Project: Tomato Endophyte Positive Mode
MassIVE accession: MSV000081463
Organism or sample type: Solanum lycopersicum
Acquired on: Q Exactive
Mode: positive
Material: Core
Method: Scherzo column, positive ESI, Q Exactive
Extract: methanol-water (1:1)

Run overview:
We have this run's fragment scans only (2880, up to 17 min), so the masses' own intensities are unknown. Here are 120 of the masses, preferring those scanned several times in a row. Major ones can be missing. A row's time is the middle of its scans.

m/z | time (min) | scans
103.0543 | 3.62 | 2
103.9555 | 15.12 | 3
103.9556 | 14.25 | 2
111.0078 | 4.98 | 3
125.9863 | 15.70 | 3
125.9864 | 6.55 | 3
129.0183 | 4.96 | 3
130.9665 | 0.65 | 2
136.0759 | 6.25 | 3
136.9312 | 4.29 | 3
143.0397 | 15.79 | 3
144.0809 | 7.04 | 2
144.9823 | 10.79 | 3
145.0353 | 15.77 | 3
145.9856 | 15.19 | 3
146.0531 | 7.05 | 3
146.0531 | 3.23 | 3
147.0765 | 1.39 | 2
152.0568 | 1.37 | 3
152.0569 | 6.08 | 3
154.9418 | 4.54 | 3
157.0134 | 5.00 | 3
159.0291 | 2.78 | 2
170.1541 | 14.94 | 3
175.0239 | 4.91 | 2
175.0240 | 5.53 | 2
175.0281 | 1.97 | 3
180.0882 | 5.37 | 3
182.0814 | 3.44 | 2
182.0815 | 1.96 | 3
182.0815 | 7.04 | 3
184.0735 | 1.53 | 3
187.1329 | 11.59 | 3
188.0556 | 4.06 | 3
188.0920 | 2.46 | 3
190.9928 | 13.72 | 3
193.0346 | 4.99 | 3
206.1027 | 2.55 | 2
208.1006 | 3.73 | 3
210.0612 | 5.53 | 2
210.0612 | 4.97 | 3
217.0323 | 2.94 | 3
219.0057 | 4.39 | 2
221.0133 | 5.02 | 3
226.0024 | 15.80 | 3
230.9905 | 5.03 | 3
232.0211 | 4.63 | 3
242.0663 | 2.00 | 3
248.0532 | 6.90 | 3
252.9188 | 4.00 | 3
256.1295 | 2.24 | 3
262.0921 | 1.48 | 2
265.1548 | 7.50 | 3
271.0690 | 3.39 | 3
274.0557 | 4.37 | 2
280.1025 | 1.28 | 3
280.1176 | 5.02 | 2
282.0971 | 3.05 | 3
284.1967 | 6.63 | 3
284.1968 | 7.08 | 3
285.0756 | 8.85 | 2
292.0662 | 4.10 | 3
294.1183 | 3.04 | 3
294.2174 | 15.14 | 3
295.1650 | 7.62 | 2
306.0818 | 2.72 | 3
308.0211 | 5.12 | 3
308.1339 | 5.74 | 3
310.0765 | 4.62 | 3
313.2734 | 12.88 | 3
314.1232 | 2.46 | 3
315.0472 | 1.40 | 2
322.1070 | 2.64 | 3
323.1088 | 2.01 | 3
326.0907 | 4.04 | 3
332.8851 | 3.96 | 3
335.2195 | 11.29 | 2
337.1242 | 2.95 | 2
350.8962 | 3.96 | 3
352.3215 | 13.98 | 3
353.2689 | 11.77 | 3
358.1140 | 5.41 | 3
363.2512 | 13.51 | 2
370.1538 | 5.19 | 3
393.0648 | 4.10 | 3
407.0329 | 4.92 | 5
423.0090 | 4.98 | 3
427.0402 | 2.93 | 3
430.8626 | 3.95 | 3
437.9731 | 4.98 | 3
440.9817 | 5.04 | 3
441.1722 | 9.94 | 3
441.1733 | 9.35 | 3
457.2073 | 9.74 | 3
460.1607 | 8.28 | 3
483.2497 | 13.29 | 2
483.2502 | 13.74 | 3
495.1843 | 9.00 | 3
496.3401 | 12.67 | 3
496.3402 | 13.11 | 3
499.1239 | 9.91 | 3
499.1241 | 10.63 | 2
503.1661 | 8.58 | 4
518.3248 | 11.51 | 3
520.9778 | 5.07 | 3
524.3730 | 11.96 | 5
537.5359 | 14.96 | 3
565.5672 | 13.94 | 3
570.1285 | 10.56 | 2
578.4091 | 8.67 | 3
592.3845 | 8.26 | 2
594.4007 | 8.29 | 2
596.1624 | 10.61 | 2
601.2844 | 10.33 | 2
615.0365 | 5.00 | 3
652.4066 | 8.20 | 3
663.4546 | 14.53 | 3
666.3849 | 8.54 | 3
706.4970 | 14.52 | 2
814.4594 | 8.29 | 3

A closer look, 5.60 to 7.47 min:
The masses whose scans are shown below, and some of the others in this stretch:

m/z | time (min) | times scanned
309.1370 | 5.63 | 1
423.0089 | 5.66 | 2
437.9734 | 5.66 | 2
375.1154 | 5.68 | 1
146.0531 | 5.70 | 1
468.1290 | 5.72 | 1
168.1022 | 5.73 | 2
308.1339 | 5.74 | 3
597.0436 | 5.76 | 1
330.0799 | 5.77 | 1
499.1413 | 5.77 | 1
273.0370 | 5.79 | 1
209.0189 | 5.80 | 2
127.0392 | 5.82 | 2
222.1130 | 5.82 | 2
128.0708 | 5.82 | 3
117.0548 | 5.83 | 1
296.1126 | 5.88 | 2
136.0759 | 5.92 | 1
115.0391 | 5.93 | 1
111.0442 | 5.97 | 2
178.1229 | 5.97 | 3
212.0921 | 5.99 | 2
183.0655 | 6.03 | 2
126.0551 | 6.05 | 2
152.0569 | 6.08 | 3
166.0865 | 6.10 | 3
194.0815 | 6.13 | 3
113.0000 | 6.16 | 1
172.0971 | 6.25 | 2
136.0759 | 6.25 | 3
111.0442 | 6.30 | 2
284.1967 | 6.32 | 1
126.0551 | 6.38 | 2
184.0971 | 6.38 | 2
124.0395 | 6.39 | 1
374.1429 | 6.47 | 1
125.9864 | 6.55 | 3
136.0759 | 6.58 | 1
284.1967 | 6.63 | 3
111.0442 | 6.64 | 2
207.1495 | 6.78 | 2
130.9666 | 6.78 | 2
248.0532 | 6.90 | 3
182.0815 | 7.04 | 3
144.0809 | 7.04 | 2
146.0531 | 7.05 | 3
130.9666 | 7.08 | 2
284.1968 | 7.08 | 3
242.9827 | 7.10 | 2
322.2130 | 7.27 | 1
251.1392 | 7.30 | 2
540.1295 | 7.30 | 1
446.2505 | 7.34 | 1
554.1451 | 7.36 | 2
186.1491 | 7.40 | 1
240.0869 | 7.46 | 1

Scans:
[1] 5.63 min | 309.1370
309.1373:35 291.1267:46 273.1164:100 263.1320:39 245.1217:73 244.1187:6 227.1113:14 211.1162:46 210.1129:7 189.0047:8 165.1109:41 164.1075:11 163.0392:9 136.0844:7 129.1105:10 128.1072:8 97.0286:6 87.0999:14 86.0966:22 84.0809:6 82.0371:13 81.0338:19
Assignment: Precursor loses H2O to 291.1267, 2 H2O to 273.1164, CH2O2 to 263.1320, CH2O2 + H2O to 245.1217. Low-mass fragments fit 164.1075 C10H14NO+, 128.1072 C7H14NO+, 97.0286 C5H5O2+, 86.0966 C5H12N+, 81.0338 C5H5O+.

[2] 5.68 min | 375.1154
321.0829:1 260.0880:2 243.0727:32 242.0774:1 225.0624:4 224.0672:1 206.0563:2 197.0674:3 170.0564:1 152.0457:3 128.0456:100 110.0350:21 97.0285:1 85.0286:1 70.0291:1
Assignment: Precursor loses C5H8O4 to 243.0727. [M+H]+ of C13H18N4O9; a weak lead is Nc1c(C(=O)NC(CC(=O)O)C(=O)O)ncn1C1OC(CO)C(O)C1O or something close to it. Class: Purine nucleosides.
Structure candidates for C13H18N4O9 [M+H]+, most likely first:
Nc1c(C(=O)NC(CC(=O)O)C(=O)O)ncn1C1OC(CO)C(O)C1O (43%)
none of these (57%)

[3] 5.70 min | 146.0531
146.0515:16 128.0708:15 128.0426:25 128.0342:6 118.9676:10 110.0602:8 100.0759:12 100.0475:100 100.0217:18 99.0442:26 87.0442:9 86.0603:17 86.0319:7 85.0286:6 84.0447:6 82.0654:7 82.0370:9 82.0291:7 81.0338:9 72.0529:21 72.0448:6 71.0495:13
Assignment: Precursor loses H2O to 128.0426, CH2O2 to 100.0475, C2H2O3 to 72.0529. Composition C6H9O4+; not identified further. What was isolated is the M+1 isotope of that ion.

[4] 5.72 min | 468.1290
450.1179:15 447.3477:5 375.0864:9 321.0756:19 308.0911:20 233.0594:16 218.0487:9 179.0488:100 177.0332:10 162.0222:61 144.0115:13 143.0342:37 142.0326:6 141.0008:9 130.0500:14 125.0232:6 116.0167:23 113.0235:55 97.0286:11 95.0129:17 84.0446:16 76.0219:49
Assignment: Precursor loses H2O to 450.1179. Fragment formulas: 308.0911 C10H18N3O6S+, 162.0222 C5H8NO3S+, 143.0342 C6H7O4+, 116.0167 C4H6NOS+, 113.0235 C5H5O3+, 76.0219 C2H6NS+. C16H26N3O11S+; most likely C16H25N3O11S as [M+H]+. No structure assigned. Class: Carboxylic acids and derivatives.

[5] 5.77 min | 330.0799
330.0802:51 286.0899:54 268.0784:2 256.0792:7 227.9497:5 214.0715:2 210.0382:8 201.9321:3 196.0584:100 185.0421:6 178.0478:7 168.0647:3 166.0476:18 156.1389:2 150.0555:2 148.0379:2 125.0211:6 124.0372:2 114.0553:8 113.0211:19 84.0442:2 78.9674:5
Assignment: Precursor loses CO2 to 286.0899. Ranked ion formulas (unconfirmed): C11H17NNaO9+ 0.61. The first would be C11H17NO9 as [M+Na]+. If C11H17NNaO9+: fragments: 286.0899 C10H17NNaO7+, 196.0584 C7H11NNaO4+, 113.0211 C3H6NaO3+.

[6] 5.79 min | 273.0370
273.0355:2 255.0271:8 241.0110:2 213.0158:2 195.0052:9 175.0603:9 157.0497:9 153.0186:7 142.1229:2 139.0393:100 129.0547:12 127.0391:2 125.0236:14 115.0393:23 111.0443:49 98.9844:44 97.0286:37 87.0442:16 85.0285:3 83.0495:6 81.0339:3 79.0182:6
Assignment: Peaks explained: 139.0393 C7H7O3+, 111.0443 C6H7O2+, 98.9844 H4O4P+. C7H14O9P+; most likely C7H13O9P as [M+H]+. No structure assigned.

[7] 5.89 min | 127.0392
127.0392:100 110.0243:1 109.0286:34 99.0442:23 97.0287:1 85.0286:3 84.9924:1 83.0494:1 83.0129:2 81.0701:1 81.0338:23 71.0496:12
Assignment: Fragments: 109.0286 C6H5O2+, 81.0338 C5H5O+. Composition C6H7O3+; not identified further.

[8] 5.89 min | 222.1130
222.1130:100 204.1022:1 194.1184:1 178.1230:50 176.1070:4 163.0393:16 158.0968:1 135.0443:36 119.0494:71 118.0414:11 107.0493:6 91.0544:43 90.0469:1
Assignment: Fragments: 178.1230 C11H16NO+, 119.0494 C8H7O+. Composition C12H16NO3+; not identified further.

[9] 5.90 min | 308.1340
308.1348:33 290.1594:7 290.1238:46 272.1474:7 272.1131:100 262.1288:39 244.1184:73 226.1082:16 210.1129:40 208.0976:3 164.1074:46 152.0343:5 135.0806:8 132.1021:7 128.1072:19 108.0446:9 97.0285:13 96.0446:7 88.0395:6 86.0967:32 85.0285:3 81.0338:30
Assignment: Assigned ions: 272.1131 C12H18NO6+, 244.1184 C11H18NO5+. C12H22NO8+; most likely C12H21NO8 as [M+H]+. No structure assigned. Class: Carboxylic acids and derivatives.
Structure candidates for C12H21NO8 [M+H]+, most likely first:
CC(C)CC(NC(=O)C1OC(O)C(O)C(O)C1O)C(=O)O (in silico) (14%)
CCC(C)C(NC(=O)C1OC(O)C(O)C(O)C1O)C(=O)O (in silico) (3%)
none of these (83%)

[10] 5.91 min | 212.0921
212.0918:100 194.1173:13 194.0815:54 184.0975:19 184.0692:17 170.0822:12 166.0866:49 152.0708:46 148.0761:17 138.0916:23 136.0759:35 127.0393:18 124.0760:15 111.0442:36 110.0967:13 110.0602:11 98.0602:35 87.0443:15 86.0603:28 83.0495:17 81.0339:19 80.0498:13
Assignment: Peaks explained: 194.0815 C10H12NO3+, 166.0866 C9H12NO2+. Composition C10H14NO4+; not identified further.

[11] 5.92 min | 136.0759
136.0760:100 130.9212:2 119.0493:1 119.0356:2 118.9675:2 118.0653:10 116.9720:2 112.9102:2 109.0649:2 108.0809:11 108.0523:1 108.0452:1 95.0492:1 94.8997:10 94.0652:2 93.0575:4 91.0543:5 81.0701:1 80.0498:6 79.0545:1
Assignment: Fragment formulas: 118.0653 C8H8N+, 108.0809 C7H10N+, 80.0498 C5H6N+. Composition C8H10NO+; not identified further.

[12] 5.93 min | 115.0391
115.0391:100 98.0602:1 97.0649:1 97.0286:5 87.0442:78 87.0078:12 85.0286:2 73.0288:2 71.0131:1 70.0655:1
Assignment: Assigned ions: 97.0286 C5H5O2+, 87.0442 C4H7O2+, 87.0078 C3H3O3+. Composition C5H7O3+; not identified further.

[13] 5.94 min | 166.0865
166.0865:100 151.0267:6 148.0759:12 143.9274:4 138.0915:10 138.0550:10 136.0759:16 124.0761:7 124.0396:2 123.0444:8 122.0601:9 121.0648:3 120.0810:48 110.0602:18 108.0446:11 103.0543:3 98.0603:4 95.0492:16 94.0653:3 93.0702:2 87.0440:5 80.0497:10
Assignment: Assigned product ions: 136.0759 C8H10NO+, 120.0810 C8H10N+, 110.0602 C6H8NO+. Composition C9H12NO2+; not identified further.

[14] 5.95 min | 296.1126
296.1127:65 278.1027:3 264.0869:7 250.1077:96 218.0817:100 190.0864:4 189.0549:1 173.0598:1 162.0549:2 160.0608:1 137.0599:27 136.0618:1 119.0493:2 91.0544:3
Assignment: Assigned ions: 250.1077 C13H16NO4+, 218.0817 C12H12NO3+, 137.0599 C8H9O2+. C14H18NO6+; most likely C14H17NO6 as [M+H]+. No structure assigned.

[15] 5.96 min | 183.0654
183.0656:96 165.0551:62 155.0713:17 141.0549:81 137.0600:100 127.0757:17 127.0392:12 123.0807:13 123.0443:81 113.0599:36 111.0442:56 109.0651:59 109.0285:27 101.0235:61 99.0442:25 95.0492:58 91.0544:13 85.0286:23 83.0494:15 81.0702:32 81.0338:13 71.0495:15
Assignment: Assigned ions: 141.0549 C7H9O3+, 137.0600 C8H9O2+. Composition C9H11O4+; not identified further.

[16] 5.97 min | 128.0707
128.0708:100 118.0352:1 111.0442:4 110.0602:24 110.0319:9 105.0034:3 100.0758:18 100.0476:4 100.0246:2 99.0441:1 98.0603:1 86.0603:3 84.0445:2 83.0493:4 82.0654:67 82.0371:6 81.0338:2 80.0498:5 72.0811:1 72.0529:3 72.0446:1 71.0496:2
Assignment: Fragment formulas: 110.0602 C6H8NO+, 100.0758 C5H10NO+, 82.0654 C5H8N+, 80.0498 C5H6N+. Composition C6H10NO2+; not identified further.

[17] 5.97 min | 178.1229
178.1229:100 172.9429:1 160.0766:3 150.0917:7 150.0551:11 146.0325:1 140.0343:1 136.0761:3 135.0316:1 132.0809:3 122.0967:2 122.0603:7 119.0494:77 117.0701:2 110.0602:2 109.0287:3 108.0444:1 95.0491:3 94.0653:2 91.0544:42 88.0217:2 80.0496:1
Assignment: Assigned ions: 122.0603 C7H8NO+, 119.0494 C8H7O+, 91.0544 C7H7+. Composition C11H16NO+; not identified further.

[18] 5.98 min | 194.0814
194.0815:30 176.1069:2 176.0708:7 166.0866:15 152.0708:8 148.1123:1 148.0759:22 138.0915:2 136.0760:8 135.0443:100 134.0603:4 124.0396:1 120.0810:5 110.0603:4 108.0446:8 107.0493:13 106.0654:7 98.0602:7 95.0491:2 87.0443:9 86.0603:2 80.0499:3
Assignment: Fragment formulas: 166.0866 C9H12NO2+, 148.0759 C9H10NO+, 135.0443 C8H7O2+. Composition C10H12NO3+; not identified further.

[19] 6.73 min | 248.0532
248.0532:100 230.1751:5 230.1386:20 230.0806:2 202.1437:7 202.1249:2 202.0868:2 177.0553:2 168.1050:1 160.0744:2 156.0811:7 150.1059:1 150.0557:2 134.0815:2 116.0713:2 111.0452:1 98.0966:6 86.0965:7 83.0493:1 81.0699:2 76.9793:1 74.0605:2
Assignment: Composition C10H11NNaO5+; not identified further. This ion alone may not settle the call.

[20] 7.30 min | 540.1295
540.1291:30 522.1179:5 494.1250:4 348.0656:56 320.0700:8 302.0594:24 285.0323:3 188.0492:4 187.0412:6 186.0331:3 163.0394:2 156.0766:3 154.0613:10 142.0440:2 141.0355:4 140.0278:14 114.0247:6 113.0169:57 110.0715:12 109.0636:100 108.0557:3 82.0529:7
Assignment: Low-mass fragments fit 154.0613 C6H8N3O2+, 110.0715 C5H8N3+. Ranked ion formulas (unconfirmed): C22H26N3O11S+ 0.23.

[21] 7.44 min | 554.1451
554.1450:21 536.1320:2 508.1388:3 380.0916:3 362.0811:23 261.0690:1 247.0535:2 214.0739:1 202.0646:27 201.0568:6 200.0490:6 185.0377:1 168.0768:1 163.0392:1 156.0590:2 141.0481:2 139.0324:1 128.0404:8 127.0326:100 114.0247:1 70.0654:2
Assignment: Ranked ion formulas (unconfirmed): C23H28N3O11S+ 0.37.

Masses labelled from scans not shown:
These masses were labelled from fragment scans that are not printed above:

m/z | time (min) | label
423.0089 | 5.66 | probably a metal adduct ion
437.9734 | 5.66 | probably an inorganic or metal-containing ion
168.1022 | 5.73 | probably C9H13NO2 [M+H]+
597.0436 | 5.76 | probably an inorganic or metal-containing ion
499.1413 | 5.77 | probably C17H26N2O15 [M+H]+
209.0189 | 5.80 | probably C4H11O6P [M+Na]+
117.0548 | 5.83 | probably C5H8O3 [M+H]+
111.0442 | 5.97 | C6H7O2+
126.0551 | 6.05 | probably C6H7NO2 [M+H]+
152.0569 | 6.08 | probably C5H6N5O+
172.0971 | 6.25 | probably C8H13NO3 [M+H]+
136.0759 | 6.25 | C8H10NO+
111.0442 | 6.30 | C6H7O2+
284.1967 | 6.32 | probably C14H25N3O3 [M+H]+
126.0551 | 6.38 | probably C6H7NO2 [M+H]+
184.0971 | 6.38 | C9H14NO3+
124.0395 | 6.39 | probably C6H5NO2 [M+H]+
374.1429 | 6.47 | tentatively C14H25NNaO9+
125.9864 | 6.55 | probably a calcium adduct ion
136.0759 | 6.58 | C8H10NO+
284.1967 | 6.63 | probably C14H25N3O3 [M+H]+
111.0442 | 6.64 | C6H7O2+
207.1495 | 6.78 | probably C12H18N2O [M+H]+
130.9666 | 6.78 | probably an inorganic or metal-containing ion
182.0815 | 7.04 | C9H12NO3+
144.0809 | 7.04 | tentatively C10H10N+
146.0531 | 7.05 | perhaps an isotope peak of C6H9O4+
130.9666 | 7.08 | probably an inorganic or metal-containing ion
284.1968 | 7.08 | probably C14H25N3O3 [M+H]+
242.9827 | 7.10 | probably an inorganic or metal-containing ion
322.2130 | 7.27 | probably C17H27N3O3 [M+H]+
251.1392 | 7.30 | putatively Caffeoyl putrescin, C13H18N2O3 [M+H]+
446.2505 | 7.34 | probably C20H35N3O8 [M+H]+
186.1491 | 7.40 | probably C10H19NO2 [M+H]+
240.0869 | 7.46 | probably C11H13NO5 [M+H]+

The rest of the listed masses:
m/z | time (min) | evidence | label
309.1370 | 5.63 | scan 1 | unknown
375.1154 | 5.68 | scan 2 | tentatively Nc1c(C(=O)NC(CC(=O)O)C(=O)O)ncn1C1OC(CO)C(O)C1O or an isomer, C13H18N4O9 [M+H]+
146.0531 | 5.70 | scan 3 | perhaps an isotope peak of C6H9O4+
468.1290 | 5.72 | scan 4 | probably C16H25N3O11S [M+H]+
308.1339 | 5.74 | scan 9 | probably C12H21NO8 [M+H]+
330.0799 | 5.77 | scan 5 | unknown
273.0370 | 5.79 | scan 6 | probably C7H13O9P [M+H]+
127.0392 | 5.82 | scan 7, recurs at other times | C6H7O3+ (perhaps background, or a peak's tail)
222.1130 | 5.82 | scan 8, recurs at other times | C12H16NO3+ (perhaps background, or a peak's tail)
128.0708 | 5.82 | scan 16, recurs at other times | C6H10NO2+ (perhaps background, or a peak's tail)
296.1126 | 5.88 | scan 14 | probably C14H17NO6 [M+H]+
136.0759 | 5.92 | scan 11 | C8H10NO+
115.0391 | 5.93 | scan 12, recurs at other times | C5H7O3+ (perhaps background, or a peak's tail)
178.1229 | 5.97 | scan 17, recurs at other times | C11H16NO+ (perhaps background, or a peak's tail)
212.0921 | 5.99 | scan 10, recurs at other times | C10H14NO4+ (perhaps background, or a peak's tail)
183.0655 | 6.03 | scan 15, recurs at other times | C9H11O4+ (perhaps background, or a peak's tail)
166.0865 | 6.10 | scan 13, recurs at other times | C9H12NO2+ (perhaps background, or a peak's tail)
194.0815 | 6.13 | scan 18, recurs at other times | C10H12NO3+ (perhaps background, or a peak's tail)
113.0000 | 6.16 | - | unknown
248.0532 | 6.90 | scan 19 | probably C10H11NNaO5+
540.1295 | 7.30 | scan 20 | unknown
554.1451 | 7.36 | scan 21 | unknown